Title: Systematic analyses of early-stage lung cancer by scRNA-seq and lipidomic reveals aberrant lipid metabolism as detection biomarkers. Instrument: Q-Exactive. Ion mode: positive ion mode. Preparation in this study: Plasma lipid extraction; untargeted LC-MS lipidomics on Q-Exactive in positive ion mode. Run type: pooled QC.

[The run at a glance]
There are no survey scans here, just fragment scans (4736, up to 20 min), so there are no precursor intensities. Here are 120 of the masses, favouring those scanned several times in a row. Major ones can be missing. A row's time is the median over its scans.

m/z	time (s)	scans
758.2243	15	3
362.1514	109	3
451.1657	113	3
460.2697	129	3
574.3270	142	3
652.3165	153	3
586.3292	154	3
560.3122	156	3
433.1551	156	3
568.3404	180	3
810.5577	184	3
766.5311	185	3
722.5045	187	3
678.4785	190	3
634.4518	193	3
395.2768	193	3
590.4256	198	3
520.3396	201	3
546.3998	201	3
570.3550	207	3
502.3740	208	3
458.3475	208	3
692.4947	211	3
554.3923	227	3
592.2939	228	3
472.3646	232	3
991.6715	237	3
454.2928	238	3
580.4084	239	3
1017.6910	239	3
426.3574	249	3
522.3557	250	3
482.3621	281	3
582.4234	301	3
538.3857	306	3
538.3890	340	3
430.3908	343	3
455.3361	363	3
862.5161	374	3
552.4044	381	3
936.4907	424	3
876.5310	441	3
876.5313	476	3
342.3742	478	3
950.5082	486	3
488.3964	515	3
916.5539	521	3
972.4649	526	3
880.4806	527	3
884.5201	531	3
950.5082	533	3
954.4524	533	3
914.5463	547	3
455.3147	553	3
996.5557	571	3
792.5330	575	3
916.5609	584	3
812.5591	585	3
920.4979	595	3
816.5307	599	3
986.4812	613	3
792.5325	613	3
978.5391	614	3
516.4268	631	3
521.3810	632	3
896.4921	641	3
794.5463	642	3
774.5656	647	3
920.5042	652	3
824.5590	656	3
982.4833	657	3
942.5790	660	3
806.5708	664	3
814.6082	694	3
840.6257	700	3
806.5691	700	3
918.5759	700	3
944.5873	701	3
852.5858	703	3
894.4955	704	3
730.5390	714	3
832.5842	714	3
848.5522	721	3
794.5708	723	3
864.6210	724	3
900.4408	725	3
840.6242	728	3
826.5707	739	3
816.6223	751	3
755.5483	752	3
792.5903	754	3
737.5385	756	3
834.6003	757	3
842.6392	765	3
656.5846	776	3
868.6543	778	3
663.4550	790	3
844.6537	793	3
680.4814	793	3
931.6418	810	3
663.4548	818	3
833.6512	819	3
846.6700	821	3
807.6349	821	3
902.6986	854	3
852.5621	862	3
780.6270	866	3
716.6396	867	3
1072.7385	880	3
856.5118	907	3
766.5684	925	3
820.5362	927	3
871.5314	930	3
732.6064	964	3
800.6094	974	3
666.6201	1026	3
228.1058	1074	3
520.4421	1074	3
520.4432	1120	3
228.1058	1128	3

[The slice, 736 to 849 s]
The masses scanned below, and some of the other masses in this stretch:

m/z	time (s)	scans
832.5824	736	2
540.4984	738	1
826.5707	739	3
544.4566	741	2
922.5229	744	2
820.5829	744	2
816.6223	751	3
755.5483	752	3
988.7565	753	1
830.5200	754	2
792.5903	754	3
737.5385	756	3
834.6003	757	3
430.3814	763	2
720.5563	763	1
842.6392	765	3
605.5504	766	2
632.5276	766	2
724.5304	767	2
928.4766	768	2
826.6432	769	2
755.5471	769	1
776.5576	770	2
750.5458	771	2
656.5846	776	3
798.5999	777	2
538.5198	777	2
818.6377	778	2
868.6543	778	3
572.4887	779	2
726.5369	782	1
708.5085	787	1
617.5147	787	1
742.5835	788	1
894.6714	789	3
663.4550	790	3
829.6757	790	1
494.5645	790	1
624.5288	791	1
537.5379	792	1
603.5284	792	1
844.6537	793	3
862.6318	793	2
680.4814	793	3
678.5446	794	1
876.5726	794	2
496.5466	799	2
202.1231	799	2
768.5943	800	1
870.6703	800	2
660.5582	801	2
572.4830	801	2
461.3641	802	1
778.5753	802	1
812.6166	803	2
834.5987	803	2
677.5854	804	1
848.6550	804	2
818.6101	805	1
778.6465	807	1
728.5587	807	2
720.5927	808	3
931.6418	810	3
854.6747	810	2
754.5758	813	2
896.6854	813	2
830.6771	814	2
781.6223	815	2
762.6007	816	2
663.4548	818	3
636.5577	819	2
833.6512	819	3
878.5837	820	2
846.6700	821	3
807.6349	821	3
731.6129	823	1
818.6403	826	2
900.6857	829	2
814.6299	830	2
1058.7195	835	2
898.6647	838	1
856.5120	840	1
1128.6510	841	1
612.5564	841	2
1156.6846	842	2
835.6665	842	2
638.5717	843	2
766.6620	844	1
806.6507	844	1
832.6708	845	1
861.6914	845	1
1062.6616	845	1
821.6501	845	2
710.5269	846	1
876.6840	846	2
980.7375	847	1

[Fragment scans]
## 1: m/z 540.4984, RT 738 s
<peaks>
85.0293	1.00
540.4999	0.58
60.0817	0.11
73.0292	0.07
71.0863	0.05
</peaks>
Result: The ion is C33H66NO4+. Class: Fatty Acyls.
Annotated peaks: 60.0817 = C3H10N+ | 71.0863 = C5H11+ | 73.0292 = C3H5O2+ | 85.0293 = C4H5O2+ | 540.4999 = precursor

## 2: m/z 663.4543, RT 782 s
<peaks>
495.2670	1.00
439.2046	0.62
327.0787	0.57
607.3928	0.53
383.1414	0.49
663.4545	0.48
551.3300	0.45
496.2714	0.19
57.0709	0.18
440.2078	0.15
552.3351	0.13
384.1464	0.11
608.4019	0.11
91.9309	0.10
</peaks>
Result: Putatively Tris(2,4-di-tert-butylphenyl)phosphate (C42H63O4P, [M+H]+): CC(C)(C)c1ccc(OP(=O)(Oc2ccc(C(C)(C)C)cc2C(C)(C)C)Oc2ccc(C(C)(C)C)cc2C(C)(C)C)c(C(C)(C)C)c1. Belongs to Organic phosphoric acids and derivatives.
Annotated peaks: 327.0787 = C18H16O4P+ | 383.1414 = C22H24O4P+ | 439.2046 = C26H32O4P+ | 495.2670 = C30H40O4P+ | 551.3300 = C34H48O4P+ | 607.3928 = C38H56O4P+ | 663.4545 = precursor

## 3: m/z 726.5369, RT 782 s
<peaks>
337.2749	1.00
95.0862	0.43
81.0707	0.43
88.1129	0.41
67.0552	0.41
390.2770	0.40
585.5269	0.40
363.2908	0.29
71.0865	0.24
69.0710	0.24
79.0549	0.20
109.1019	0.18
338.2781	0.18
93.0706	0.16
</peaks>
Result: The ion is C41H77NO7P+. Class: Glycerophospholipids.
Annotated peaks: 67.0552 = C5H7+ | 69.0710 = C5H9+ | 71.0865 = C5H11+ | 79.0549 = C6H7+ | 81.0707 = C6H9+ | 88.1129 = C5H14N+ | 93.0706 = C7H9+ | 95.0862 = C7H11+ | 109.1019 = C8H13+ | 337.2749 = C21H37O3+ | 363.2908 = C23H39O3+ | 390.2770 = C20H41NO4P+ | 585.5269 = C39H69O3+

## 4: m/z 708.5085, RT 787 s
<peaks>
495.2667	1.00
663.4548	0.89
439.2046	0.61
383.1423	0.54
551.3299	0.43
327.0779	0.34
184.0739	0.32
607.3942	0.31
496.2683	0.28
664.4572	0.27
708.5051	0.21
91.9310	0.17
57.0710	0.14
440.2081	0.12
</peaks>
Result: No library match. No confident formula. Precursor loses C2H7N to 663.4548. Small ions: 57.0710 C4H9+.

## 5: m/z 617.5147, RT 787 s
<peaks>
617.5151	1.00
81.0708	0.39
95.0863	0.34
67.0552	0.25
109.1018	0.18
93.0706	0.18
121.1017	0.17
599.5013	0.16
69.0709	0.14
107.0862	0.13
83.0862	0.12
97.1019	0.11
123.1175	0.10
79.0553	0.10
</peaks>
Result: Ion formula probably C39H69O5+.
Annotated peaks: 67.0552 = C5H7+ | 69.0709 = C5H9+ | 79.0553 = C6H7+ | 81.0708 = C6H9+ | 83.0862 = C6H11+ | 93.0706 = C7H9+ | 95.0863 = C7H11+ | 97.1019 = C7H13+ | 107.0862 = C8H11+ | 109.1018 = C8H13+ | 121.1017 = C9H13+ | 123.1175 = C9H15+ | 617.5151 = precursor

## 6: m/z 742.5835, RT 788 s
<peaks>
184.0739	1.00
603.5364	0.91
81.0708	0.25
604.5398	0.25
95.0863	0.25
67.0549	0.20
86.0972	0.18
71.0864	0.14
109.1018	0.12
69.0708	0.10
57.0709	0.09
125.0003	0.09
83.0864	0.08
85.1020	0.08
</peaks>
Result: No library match. No confident formula. Small ions: 109.1018 C8H13+, 95.0863 C7H11+, 86.0972 C5H12N+, 85.1020 C6H13+, 83.0864 C6H11+, 81.0708 C6H9+, 71.0864 C5H11+, 69.0708 C5H9+, 67.0549 C5H7+, 57.0709 C4H9+.

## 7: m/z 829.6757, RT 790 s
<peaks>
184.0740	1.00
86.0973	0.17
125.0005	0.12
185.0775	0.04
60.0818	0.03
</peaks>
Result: Ion formula probably C47H94N2O7P+.
Annotated peaks: 86.0973 = C5H12N+ | 125.0005 = C2H6O4P+

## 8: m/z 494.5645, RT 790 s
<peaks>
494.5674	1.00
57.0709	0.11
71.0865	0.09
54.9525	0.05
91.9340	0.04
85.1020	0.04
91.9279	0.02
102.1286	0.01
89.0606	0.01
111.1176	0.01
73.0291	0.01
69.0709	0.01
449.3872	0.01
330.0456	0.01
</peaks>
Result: Ion formula probably C34H72N+. A better scan would help confirm this.
Annotated peaks: 57.0709 = C4H9+ | 69.0709 = C5H9+ | 71.0865 = C5H11+ | 85.1020 = C6H13+ | 102.1286 = C6H16N+ | 111.1176 = C8H15+ | 494.5674 = precursor

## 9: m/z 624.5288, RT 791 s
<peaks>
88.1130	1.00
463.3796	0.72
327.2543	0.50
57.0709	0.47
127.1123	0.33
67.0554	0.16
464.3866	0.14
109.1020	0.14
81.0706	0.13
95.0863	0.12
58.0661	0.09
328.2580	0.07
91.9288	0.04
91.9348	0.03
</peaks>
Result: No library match. No confident formula. Small ions: 109.1020 C8H13+, 95.0863 C7H11+, 88.1130 C5H14N+, 81.0706 C6H9+, 67.0554 C5H7+, 58.0661 C3H8N+, 57.0709 C4H9+.

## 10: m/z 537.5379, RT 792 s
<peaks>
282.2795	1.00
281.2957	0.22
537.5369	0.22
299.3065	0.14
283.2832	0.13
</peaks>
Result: [M+H]+ of C34H68N2O2; a weak lead is N-[2-(hexadecanoylamino)ethyl]hexadecanamide, CCCCCCCCCCCCCCCC(=O)NCCNC(=O)CCCCCCCCCCCCCCC or something close to it. Class: Fatty Acyls.
Annotated peaks: 281.2957 = C18H37N2+ | 282.2795 = C18H36NO+ | 299.3065 = C18H39N2O+ | 537.5369 = precursor

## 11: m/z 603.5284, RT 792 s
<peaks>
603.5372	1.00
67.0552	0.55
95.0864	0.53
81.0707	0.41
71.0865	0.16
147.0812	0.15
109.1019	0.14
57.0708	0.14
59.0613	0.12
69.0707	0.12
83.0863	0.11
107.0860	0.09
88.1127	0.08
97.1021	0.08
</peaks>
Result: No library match. Ranked ion formulas (unconfirmed): C34H71N2O6+, score 0.13. Small ions: 109.1019 C8H13+, 107.0860 C8H11+, 97.1021 C7H13+, 95.0864 C7H11+, 88.1127 C5H14N+, 83.0863 C6H11+, 81.0707 C6H9+, 71.0865 C5H11+, 69.0707 C5H9+, 67.0552 C5H7+, 59.0613 C2H7N2+, 57.0708 C4H9+.

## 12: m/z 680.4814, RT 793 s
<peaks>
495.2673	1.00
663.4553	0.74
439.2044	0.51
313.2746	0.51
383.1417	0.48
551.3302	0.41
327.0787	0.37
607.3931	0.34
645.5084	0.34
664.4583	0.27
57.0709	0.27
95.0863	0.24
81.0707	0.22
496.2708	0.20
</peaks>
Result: Appears at about the same time as scan 2, and together they fit one molecule, C42H63O4P, as [M+H]+ there and [M+NH4]+ here. So this ion is probably C42H67NO4P+.
Annotated peaks: 57.0709 = C4H9+ | 81.0707 = C6H9+ | 95.0863 = C7H11+ | 327.0787 = C18H16O4P+ | 383.1417 = C22H24O4P+ | 439.2044 = C26H32O4P+ | 495.2673 = C30H40O4P+ | 551.3302 = C34H48O4P+ | 607.3931 = C38H56O4P+ | 663.4553 = C42H64O4P+

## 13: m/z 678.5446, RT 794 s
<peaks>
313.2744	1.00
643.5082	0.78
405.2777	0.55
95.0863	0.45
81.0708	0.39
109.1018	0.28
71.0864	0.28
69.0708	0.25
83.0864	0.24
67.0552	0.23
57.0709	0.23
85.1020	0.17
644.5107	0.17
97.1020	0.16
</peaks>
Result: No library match. No confident formula. Precursor loses H2O + NH3 to 643.5082. Small ions: 109.1018 C8H13+, 97.1020 C7H13+, 95.0863 C7H11+, 85.1020 C6H13+, 83.0864 C6H11+, 81.0708 C6H9+, 71.0864 C5H11+, 69.0708 C5H9+, 67.0552 C5H7+, 57.0709 C4H9+.

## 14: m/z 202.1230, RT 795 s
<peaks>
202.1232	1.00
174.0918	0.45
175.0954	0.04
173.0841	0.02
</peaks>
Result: [M+H]+ of C13H15NO; best candidate, uncertain: 6-ethoxy-2,4-dimethylquinoline, CCOc1ccc2nc(C)cc(C)c2c1. Class: Quinolines and derivatives.
Annotated peaks: 174.0918 = C11H12NO+ | 202.1232 = precursor
Candidates for C13H15NO [M+H]+, with the chance of each: 67% 6-ethoxy-2,4-dimethylquinoline, CCOc1ccc2nc(C)cc(C)c2c1 | 33% other

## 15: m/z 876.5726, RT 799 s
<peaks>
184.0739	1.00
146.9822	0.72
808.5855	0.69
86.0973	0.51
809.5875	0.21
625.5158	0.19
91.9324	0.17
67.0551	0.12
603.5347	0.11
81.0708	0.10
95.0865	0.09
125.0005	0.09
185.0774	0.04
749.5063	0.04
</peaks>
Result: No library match. No confident formula. Small ions: 95.0865 C7H11+, 86.0973 C5H12N+, 81.0708 C6H9+, 67.0551 C5H7+.

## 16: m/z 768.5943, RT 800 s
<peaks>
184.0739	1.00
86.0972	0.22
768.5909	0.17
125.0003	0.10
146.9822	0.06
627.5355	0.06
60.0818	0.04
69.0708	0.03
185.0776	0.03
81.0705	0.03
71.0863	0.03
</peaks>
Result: Ion formula probably C44H83NO7P+. Class: Glycerophospholipids.
Annotated peaks: 86.0972 = C5H12N+ | 125.0003 = C2H6O4P+ | 627.5355 = C41H71O4+ | 768.5909 = precursor

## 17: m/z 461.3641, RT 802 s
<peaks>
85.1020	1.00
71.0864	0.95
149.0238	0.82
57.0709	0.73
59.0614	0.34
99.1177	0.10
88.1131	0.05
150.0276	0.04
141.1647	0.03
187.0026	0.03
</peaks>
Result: [M+H]+ of C29H48O4; a weak lead is CC(C)CCCCCCCCOC(=O)c1ccccc1C(=O)OCCCCCCCC(C)C or something close to it. Class: Benzene and substituted derivatives.
Annotated peaks: 57.0709 = C4H9+ | 71.0864 = C5H11+ | 85.1020 = C6H13+ | 99.1177 = C7H15+ | 149.0238 = C8H5O3+
Candidates for C29H48O4 [M+H]+, with the chance of each: 11% CC(C)CCCCCCCCOC(=O)c1ccccc1C(=O)OCCCCCCCC(C)C | 8% 1-O-decyl 2-O-undecyl benzene-1,2-dicarboxylate, CCCCCCCCCCCOC(=O)c1ccccc1C(=O)OCCCCCCCCCC | 5% CC(C)CCCCCCCCCCOC(=O)c1ccccc1C(=O)OCCCCCC(C)C | 4% 1-O-decyl 2-O-(9-methyldecyl) benzene-1,2-dicarboxylate, CCCCCCCCCCOC(=O)c1ccccc1C(=O)OCCCCCCCCC(C)C | 3% 2-O-(8-methylnonyl) 1-O-undecyl benzene-1,2-dicarboxylate, CCCCCCCCCCCOC(=O)c1ccccc1C(=O)OCCCCCCCC(C)C | 69% other

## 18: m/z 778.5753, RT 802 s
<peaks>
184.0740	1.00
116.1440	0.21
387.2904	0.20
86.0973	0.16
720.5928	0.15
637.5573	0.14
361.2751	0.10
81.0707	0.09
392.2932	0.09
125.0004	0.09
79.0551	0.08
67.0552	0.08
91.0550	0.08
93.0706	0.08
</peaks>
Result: Ion formula probably C45H81NO7P+. Class: Glycerophospholipids. A better scan would help confirm this.
Annotated peaks: 67.0552 = C5H7+ | 79.0551 = C6H7+ | 81.0707 = C6H9+ | 86.0973 = C5H12N+ | 91.0550 = C7H7+ | 93.0706 = C7H9+ | 116.1440 = C7H18N+ | 125.0004 = C2H6O4P+ | 361.2751 = C23H37O3+ | 387.2904 = C25H39O3+ | 392.2932 = C20H43NO4P+

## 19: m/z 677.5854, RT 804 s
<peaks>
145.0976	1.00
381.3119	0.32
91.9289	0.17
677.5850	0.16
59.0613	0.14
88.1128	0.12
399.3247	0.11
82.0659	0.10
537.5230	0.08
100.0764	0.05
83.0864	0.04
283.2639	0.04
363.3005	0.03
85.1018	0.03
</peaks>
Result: Ion formula probably C41H77N2O5+. Another ion of the same compound would help confirm this.
Annotated peaks: 59.0613 = C2H7N2+ | 82.0659 = C5H8N+ | 88.1128 = C5H14N+ | 100.0764 = C5H10NO+ | 145.0976 = C6H13N2O2+ | 381.3119 = C22H41N2O3+ | 399.3247 = C22H43N2O4+ | 677.5850 = precursor

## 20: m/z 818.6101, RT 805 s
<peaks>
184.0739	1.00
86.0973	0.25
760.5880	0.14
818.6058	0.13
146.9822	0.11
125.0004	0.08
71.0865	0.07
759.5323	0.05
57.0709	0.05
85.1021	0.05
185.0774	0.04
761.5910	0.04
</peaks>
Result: Likely formula C48H84NO7P ([M+H]+, ion C48H85NO7P+). Class: Glycerophospholipids.
Annotated peaks: 57.0709 = C4H9+ | 71.0865 = C5H11+ | 85.1021 = C6H13+ | 86.0973 = C5H12N+ | 125.0004 = C2H6O4P+ | 759.5323 = C45H76O7P+ | 818.6058 = precursor

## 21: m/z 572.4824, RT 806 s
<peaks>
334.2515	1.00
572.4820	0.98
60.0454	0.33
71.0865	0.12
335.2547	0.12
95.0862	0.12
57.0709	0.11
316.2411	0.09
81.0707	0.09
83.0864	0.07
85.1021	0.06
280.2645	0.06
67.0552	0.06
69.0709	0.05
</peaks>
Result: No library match. Ranked ion formulas (unconfirmed): C33H67NO4P+, score 0.08. Small ions: 95.0862 C7H11+, 85.1021 C6H13+, 83.0864 C6H11+, 81.0707 C6H9+, 71.0865 C5H11+, 69.0709 C5H9+, 67.0552 C5H7+, 60.0454 C2H6NO+, 57.0709 C4H9+.

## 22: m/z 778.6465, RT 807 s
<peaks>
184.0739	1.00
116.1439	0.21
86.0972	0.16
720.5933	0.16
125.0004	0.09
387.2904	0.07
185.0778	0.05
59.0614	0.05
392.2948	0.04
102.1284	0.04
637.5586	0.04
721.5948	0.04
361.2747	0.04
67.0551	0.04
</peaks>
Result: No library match. No confident formula. Small ions: 116.1439 C7H18N+, 86.0972 C5H12N+.

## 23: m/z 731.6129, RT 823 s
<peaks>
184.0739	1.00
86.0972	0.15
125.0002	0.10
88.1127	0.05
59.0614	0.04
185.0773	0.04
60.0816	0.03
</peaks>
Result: The ion is C41H84N2O6P+.
Annotated peaks: 86.0972 = C5H12N+ | 88.1127 = C5H14N+

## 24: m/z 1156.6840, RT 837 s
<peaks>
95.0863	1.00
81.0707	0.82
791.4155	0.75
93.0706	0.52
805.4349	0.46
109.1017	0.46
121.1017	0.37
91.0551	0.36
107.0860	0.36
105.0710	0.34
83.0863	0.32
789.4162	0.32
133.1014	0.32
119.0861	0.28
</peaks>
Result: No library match. No confident formula. Small ions: 121.1017 C9H13+, 119.0861 C9H11+, 109.1017 C8H13+, 107.0860 C8H11+, 105.0710 C8H9+, 95.0863 C7H11+, 93.0706 C7H9+, 91.0551 C7H7+, 83.0863 C6H11+, 81.0707 C6H9+.

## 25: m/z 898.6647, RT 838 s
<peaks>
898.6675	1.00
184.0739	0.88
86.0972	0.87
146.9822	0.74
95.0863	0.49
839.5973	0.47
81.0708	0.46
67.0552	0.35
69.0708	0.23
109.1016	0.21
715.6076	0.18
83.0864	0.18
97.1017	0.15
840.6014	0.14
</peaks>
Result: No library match. No confident formula. Precursor loses C3H9N to 839.5973. Small ions: 109.1016 C8H13+, 97.1017 C7H13+, 95.0863 C7H11+, 86.0972 C5H12N+, 83.0864 C6H11+, 81.0708 C6H9+, 69.0708 C5H9+, 67.0552 C5H7+.

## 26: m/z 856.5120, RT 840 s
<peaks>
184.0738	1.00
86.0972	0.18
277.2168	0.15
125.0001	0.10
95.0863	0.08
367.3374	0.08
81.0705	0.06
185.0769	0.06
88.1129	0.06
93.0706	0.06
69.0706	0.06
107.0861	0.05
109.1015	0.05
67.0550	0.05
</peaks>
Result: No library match. No confident formula. Small ions: 109.1015 C8H13+, 107.0861 C8H11+, 95.0863 C7H11+, 93.0706 C7H9+, 88.1129 C5H14N+, 86.0972 C5H12N+, 81.0705 C6H9+, 69.0706 C5H9+.

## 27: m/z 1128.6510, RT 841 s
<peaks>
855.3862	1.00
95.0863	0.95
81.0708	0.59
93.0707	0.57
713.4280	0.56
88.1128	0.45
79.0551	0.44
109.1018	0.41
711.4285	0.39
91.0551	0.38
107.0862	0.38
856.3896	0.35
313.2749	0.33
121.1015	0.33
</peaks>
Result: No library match. No confident formula. Small ions: 121.1015 C9H13+, 109.1018 C8H13+, 107.0862 C8H11+, 95.0863 C7H11+, 93.0707 C7H9+, 91.0551 C7H7+, 88.1128 C5H14N+, 81.0708 C6H9+, 79.0551 C6H7+.

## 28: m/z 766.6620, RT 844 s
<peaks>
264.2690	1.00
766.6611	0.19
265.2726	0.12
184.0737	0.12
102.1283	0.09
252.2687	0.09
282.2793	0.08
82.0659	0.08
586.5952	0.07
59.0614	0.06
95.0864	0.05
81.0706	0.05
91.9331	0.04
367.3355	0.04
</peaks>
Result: Likely the lipid HexCer 40:1;O2 (C46H89NO8, [M+H-H2O]+).
Annotated peaks: 81.0706 = C6H9+ | 82.0659 = C5H8N+ | 95.0864 = C7H11+ | 102.1283 = C6H16N+ | 252.2687 = C17H34N+ | 264.2690 = C18H34N+ | 282.2793 = C18H36NO+ | 367.3355 = C27H43+ | 586.5952 = C40H76NO+ | 766.6611 = precursor

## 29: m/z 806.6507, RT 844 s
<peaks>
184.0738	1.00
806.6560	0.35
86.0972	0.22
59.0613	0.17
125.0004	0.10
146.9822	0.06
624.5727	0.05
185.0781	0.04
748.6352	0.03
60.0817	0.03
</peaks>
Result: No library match. No confident formula. Small ions: 86.0972 C5H12N+, 59.0613 C2H7N2+.

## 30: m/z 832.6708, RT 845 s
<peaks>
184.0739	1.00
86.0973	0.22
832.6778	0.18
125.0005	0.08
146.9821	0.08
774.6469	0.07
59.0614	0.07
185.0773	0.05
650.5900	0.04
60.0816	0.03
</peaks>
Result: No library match. No confident formula. Small ions: 86.0973 C5H12N+, 59.0614 C2H7N2+.

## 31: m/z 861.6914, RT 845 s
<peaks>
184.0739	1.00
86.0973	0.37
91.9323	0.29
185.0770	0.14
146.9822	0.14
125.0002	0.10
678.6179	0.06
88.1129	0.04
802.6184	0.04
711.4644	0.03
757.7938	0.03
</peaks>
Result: Tentatively the lipid SM 46:6;O2 (C51H93N2O6P, [M+H]+).
Annotated peaks: 86.0973 = C5H12N+ | 88.1129 = C5H14N+ | 802.6184 = C48H85NO6P+

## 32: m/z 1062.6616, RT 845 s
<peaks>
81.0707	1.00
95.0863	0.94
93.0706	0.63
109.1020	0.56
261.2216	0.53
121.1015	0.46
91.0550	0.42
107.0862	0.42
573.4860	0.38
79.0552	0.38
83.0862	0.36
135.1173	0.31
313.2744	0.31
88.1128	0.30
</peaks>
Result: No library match. No confident formula. Small ions: 135.1173 C10H15+, 121.1015 C9H13+, 109.1020 C8H13+, 107.0862 C8H11+, 95.0863 C7H11+, 93.0706 C7H9+, 91.0550 C7H7+, 88.1128 C5H14N+, 83.0862 C6H11+, 81.0707 C6H9+, 79.0552 C6H7+.

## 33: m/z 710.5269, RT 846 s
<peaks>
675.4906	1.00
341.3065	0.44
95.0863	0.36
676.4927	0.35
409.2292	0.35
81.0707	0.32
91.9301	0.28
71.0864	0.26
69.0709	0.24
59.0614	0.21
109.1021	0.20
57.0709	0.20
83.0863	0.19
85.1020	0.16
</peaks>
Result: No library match. No confident formula. Precursor loses H2O + NH3 to 675.4906. Small ions: 109.1021 C8H13+, 95.0863 C7H11+, 85.1020 C6H13+, 83.0863 C6H11+, 81.0707 C6H9+, 71.0864 C5H11+, 69.0709 C5H9+, 59.0614 C2H7N2+, 57.0709 C4H9+.

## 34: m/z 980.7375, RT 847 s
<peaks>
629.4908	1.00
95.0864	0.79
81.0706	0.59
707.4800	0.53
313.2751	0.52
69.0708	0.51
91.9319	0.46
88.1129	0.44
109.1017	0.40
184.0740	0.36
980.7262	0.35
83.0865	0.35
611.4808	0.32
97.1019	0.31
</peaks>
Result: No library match. No confident formula. Small ions: 109.1017 C8H13+, 97.1019 C7H13+, 95.0864 C7H11+, 88.1129 C5H14N+, 83.0865 C6H11+, 81.0706 C6H9+, 69.0708 C5H9+.

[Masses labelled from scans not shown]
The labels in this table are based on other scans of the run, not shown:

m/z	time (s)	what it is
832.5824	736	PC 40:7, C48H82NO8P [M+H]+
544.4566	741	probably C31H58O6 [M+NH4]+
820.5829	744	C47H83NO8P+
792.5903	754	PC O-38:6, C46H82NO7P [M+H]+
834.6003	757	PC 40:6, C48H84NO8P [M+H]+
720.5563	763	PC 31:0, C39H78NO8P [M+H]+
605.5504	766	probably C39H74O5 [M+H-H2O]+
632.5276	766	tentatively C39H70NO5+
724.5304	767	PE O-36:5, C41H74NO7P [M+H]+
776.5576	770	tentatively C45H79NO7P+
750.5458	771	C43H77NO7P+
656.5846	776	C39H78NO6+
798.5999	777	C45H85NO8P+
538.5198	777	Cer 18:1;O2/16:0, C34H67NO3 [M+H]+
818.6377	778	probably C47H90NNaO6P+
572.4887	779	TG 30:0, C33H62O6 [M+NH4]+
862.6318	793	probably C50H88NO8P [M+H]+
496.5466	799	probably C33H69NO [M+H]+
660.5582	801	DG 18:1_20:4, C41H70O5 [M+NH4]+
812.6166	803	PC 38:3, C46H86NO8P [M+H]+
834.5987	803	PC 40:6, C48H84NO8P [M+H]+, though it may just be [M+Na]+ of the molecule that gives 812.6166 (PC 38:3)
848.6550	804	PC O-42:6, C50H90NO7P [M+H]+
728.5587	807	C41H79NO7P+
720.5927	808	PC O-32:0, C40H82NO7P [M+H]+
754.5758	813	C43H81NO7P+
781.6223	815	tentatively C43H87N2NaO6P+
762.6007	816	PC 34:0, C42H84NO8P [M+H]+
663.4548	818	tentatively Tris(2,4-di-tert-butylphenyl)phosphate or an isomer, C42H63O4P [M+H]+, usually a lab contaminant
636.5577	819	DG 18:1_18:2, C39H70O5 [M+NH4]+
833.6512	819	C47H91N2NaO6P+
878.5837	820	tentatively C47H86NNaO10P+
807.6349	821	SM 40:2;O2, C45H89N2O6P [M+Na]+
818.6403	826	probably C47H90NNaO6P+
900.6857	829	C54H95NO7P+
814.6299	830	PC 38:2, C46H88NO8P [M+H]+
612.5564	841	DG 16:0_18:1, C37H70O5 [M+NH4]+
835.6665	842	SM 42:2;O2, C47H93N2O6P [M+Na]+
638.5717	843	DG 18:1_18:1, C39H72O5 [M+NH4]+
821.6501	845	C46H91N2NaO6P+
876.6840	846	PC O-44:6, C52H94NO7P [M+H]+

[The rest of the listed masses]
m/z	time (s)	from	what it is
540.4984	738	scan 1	C33H66NO4+
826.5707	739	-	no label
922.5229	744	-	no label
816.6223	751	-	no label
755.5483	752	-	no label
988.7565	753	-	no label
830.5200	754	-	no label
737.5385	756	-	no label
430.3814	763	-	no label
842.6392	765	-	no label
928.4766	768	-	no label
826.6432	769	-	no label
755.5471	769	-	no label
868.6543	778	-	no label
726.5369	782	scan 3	C41H77NO7P+
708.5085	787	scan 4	no label
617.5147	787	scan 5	tentatively C39H69O5+
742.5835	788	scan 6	no label
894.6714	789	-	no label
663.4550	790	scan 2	putatively Tris(2,4-di-tert-butylphenyl)phosphate, C42H63O4P [M+H]+, usually a lab contaminant
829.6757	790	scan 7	tentatively C47H94N2O7P+
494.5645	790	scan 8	tentatively C34H72N+
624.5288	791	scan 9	no label
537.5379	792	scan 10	tentatively N-[2-(hexadecanoylamino)ethyl]hexadecanamide or an isomer, C34H68N2O2 [M+H]+, usually a lab contaminant
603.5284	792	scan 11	no label
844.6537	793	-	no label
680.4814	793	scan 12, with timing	probably [M+NH4]+ of the molecule that gives 663.4550 (putatively Tris(2,4-di-tert-butylphenyl)phosphate), usually a lab contaminant
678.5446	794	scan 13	no label
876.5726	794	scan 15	no label
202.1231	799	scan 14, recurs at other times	tentatively 6-ethoxy-2,4-dimethylquinoline, C13H15NO [M+H]+ (perhaps background, or a peak's tail)
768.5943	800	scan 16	tentatively C44H83NO7P+
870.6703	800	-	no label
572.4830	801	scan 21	no label
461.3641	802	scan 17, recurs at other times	tentatively CC(C)CCCCCCCCOC(=O)c1ccccc1C(=O)OCCCCCCCC(C)C or an isomer, C29H48O4 [M+H]+, usually a lab contaminant (perhaps background, or a peak's tail)
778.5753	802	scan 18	tentatively C45H81NO7P+
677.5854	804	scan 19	tentatively C41H77N2O5+
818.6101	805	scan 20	probably C48H84NO7P [M+H]+
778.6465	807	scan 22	no label
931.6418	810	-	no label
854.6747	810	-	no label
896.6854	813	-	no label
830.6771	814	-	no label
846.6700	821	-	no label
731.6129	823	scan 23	C41H84N2O6P+
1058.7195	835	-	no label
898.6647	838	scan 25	no label
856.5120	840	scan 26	no label
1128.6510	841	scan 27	no label
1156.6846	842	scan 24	no label
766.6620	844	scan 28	likely HexCer 40:1;O2, C46H89NO8 [M+H-H2O]+
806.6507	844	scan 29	no label
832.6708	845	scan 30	no label
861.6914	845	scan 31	tentatively SM 46:6;O2, C51H93N2O6P [M+H]+
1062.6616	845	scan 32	no label
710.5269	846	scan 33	no label
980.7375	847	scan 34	no label

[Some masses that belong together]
- At 790 s, 2 masses probably come from one molecule, putatively Tris(2,4-di-tert-butylphenyl)phosphate (C42H63O4P), usually a lab contaminant: 663.4550 [M+H]+ and 680.4814 [M+NH4]+.